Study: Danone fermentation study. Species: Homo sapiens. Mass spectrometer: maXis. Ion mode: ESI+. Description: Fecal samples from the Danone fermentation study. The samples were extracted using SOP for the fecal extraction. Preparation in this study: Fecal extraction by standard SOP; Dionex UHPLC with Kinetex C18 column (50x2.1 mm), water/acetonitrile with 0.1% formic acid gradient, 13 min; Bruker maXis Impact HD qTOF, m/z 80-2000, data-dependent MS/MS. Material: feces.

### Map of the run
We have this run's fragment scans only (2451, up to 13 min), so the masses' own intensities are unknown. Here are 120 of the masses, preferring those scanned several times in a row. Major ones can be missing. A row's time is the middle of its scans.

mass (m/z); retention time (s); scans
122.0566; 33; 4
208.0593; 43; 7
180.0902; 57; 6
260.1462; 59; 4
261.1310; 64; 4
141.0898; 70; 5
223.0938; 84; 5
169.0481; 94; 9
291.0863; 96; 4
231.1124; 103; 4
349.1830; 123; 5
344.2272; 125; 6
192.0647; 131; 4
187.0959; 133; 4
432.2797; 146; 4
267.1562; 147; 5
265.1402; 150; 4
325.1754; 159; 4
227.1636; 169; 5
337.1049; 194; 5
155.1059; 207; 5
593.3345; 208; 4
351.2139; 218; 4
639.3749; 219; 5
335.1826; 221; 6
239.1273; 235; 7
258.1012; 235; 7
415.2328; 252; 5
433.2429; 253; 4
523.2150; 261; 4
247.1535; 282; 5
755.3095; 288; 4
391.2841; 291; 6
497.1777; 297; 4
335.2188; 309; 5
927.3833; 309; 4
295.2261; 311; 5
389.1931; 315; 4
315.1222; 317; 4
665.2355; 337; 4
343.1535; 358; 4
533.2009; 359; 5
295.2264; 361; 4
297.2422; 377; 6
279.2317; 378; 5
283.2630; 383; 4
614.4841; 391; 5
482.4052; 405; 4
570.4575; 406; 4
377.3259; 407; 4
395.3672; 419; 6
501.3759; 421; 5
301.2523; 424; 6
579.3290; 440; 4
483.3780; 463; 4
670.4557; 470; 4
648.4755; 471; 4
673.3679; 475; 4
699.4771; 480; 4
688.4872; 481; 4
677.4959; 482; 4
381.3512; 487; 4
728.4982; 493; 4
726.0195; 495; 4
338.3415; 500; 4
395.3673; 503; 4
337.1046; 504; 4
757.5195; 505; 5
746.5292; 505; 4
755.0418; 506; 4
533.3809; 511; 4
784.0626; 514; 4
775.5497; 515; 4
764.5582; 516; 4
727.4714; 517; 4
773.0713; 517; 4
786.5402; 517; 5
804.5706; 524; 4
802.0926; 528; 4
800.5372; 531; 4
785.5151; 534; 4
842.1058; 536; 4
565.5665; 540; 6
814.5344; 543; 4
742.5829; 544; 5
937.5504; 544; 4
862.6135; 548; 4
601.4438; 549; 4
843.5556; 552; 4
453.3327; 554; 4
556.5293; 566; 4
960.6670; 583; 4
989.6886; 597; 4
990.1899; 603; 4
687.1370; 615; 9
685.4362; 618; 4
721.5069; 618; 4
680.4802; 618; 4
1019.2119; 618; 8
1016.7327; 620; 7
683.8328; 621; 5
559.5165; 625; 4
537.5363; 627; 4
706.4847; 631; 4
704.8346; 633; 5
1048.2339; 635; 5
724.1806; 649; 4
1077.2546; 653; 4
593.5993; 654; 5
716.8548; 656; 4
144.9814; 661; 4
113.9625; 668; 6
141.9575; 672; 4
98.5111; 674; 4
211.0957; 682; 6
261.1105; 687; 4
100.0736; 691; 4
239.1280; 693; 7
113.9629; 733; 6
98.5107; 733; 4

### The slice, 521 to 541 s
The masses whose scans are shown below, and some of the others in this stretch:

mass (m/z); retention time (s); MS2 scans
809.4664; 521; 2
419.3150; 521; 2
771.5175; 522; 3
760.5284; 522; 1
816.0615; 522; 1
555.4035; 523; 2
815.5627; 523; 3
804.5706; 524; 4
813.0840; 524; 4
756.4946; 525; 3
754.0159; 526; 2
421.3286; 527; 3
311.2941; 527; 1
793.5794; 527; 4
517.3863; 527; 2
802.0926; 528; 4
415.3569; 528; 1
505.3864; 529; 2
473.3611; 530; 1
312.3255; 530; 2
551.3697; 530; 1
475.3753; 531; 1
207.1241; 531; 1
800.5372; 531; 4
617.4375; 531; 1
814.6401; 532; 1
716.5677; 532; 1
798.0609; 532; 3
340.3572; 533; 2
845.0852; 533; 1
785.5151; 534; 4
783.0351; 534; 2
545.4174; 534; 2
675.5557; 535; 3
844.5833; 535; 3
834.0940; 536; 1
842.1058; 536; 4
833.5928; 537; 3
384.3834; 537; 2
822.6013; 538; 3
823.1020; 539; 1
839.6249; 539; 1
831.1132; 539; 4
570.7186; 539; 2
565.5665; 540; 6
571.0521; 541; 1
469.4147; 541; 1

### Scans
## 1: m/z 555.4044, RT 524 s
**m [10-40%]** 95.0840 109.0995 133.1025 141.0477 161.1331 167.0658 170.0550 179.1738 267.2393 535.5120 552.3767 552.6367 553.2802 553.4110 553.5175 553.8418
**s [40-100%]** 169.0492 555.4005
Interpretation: Best ion formula, uncertain: C35H55O5+.

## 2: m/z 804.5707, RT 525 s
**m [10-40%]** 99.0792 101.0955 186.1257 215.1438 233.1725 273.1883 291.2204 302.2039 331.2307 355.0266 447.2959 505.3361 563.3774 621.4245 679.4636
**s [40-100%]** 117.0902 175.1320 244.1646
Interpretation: Small ions: 117.0902 C6H13O2+, 101.0955 C6H13O+.

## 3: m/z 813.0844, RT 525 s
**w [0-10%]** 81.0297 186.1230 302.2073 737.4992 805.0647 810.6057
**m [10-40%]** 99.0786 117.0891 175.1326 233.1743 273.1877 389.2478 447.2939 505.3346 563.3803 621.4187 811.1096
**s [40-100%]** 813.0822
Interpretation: Not annotated.

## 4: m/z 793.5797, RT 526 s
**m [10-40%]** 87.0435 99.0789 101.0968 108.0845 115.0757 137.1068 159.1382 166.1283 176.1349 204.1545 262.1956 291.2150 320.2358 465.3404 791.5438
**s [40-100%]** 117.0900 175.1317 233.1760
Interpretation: Small ions: 137.1068 C8H13N2+, 87.0435 C4H7O2+.

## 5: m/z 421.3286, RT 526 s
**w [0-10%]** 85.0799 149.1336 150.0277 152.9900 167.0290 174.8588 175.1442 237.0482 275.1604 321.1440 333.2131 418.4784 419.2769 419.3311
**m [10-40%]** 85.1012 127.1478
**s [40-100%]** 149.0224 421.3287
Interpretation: Ion formula C26H45O4+; adduct and structure open. This scan alone may not settle the call. (p = 0.93).
Peak formulas, by exact mass: m/z 421.3287 C26H45O4+ precursor | m/z 149.0224 C8H5O3+ | m/z 127.1478 C9H19+ | m/z 85.1012 C6H13+
Ranked candidates for C26H44O4 [M+H]+: CC(C(=O)OC(C)(C)C)C1CCC2C3C(O)CC4CC(O)CCC4(C)C3CCC12C, p=12% | COC(=O)CCC(C)C1CCC2C3C(OC)CC4CC(O)CCC4(C)C3CCC12C, p=4% | CCOC(=O)CCC(C)C1CCC2C3C(O)CC4CC(O)CCC4(C)C3CCC12C, p=3% | not listed, p=81%

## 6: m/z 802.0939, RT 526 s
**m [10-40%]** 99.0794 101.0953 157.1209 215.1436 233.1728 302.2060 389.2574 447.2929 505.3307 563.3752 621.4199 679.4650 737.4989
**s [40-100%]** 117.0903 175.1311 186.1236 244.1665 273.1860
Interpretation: Small ions: 117.0903 C6H13O2+, 101.0953 C6H13O+.

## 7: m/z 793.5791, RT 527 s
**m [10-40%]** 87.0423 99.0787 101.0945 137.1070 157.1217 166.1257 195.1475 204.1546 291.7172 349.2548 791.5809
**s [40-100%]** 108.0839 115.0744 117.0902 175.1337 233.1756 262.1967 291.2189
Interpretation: Small ions: 157.1217 C9H17O2+, 137.1070 C8H13N2+, 117.0902 C6H13O2+.

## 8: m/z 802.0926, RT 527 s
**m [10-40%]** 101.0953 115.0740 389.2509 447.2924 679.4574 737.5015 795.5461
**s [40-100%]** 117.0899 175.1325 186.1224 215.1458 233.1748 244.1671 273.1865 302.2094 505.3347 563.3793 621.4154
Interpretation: Small ions: 101.0953 C6H13O+.

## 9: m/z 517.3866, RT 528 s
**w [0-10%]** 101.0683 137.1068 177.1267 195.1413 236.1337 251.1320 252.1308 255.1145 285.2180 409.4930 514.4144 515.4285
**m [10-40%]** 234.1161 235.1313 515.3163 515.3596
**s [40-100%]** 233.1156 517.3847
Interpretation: Ion formula C30H54NaO5+; adduct and structure open. This scan alone may not settle the call.

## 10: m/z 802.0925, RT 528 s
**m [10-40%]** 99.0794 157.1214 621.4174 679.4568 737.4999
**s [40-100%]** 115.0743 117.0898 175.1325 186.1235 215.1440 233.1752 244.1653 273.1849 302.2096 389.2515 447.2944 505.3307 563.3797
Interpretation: Small ions: 157.1214 C9H17O2+.

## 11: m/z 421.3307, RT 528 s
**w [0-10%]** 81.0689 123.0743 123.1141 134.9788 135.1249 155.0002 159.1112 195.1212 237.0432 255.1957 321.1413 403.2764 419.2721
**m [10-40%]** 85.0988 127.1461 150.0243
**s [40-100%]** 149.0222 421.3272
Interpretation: Likely formula C26H44O4 ([M+H]+, ion C26H45O4+). (p = 0.73).
Peak formulas, by exact mass: m/z 421.3272 C26H45O4+ precursor | m/z 149.0222 C8H5O3+ | m/z 81.0689 C6H9+
Ranked candidates for C26H44O4 [M+H]+: CC(C(=O)OC(C)(C)C)C1CCC2C3C(O)CC4CC(O)CCC4(C)C3CCC12C, p=15% | COC(=O)CCC(C)C1CCC2C3C(OC)CC4CC(O)CCC4(C)C3CCC12C, p=5% | CCOC(=O)CCC(C)C1CCC2C3C(O)CC4CC(O)CCC4(C)C3CCC12C, p=3% | not listed, p=77%

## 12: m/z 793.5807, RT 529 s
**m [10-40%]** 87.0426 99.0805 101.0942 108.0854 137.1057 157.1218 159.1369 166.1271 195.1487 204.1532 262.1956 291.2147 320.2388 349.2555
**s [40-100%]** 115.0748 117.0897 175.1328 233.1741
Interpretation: Small ions: 159.1369 C9H19O2+, 157.1218 C9H17O2+, 137.1057 C8H13N2+, 115.0748 C6H11O2+, 99.0805 C6H11O+, 87.0426 C4H7O2+.

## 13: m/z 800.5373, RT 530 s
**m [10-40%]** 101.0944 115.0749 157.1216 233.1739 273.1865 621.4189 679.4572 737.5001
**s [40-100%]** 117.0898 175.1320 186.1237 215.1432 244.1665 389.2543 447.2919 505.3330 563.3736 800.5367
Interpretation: Small ions: 157.1216 C9H17O2+, 115.0749 C6H11O2+.

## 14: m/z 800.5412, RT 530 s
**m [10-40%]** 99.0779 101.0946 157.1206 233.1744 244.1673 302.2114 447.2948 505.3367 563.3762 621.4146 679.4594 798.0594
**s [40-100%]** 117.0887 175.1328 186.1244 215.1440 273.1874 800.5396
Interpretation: Best ion formula, uncertain: C43H79NO10P+. This scan alone may not settle the call.

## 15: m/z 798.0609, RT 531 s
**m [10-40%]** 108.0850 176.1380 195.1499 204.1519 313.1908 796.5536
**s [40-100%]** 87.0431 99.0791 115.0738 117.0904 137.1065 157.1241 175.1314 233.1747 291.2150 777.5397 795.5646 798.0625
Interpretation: Small ions: 137.1065 C8H13N2+, 117.0904 C6H13O2+, 87.0431 C4H7O2+.

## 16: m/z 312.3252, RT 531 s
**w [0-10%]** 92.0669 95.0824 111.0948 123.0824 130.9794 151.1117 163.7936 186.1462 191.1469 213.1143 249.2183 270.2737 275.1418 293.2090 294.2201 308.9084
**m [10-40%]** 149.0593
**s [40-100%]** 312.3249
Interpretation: Best ion formula, uncertain: C20H42NO+. This scan alone may not settle the call.

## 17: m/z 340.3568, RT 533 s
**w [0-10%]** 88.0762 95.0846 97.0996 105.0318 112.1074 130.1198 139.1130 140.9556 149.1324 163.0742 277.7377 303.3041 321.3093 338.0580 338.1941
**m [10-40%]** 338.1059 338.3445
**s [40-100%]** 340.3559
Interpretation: Best ion formula, uncertain: C22H46NO+. The call may need more than this one scan.

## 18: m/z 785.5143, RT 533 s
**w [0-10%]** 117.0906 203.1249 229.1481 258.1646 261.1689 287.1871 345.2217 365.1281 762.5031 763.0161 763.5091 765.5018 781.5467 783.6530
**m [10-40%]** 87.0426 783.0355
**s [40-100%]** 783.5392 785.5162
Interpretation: Small ions: 117.0906 C6H13O2+, 87.0426 C4H7O2+.

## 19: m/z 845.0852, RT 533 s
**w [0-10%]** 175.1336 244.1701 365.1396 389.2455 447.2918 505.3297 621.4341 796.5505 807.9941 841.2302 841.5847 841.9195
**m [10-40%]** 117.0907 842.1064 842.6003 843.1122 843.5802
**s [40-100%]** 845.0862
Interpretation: Small ions: 117.0907 C6H13O2+.

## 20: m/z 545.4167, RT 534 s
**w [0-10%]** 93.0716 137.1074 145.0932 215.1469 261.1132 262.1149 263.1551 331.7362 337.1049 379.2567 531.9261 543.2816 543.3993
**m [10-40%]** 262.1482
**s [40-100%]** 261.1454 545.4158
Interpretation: Best ion formula, uncertain: C34H57O5+. This scan alone may not settle the call. (p = 0.73).
Peak formulas, by exact mass: m/z 545.4158 C34H57O5+ precursor | m/z 261.1454 C16H21O3+

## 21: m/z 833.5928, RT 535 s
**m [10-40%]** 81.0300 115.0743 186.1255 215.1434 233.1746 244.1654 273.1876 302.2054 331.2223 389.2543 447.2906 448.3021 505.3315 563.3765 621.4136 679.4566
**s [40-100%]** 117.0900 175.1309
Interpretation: No annotation.

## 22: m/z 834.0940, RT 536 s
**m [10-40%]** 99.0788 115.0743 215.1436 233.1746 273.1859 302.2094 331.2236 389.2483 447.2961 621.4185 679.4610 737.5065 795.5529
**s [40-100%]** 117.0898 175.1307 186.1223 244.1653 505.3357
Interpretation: Not annotated.

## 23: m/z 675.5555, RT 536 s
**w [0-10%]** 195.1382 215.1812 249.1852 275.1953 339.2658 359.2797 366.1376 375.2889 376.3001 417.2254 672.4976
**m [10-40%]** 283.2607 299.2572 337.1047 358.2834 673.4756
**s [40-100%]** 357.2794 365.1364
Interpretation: Best ion formula, uncertain: C42H75O6+. This scan alone may not settle the call.

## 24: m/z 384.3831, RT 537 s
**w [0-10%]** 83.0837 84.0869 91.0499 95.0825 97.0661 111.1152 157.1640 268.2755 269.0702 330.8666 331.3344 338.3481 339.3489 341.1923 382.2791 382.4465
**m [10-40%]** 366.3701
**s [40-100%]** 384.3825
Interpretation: Ion formula C24H50NO2+; adduct and structure open.

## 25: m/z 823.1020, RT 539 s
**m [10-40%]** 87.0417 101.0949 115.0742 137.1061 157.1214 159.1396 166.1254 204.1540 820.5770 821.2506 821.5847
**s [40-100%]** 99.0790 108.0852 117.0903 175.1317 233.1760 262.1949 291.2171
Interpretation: Small ions: 157.1214 C9H17O2+, 137.1061 C8H13N2+, 117.0903 C6H13O2+.

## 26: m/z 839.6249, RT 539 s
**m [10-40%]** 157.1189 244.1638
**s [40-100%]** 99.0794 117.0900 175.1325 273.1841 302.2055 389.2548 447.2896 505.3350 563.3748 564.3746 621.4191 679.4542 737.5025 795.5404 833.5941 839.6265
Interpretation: Not annotated.

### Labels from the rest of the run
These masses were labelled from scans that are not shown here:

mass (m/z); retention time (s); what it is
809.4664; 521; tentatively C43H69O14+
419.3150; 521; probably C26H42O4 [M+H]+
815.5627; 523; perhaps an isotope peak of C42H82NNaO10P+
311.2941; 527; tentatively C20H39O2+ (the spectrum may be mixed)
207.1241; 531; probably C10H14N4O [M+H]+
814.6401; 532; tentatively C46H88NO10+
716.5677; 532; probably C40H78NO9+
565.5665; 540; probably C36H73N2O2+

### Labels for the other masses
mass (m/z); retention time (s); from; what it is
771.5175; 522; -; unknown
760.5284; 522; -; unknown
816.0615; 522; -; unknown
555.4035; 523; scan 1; tentatively C35H55O5+
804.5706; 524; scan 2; unknown
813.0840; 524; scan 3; unknown
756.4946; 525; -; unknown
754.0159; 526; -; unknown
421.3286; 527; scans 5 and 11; probably C26H44O4 [M+H]+
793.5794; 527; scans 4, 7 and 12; unknown
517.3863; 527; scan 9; probably C30H54NaO5+
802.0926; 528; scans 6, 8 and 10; unknown
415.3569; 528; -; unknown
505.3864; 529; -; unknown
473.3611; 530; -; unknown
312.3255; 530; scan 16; tentatively C20H42NO+
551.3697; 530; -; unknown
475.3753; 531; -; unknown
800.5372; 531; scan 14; tentatively C43H79NO10P+
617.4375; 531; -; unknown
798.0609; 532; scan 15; unknown
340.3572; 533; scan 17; tentatively C22H46NO+
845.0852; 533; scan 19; unknown
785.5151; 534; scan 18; unknown
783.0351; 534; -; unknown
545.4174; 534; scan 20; tentatively C34H57O5+
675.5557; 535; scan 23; tentatively C42H75O6+
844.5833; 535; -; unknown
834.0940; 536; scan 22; unknown
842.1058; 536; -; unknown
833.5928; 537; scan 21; unknown
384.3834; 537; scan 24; probably C24H50NO2+
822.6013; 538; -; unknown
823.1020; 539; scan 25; unknown
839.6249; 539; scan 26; unknown
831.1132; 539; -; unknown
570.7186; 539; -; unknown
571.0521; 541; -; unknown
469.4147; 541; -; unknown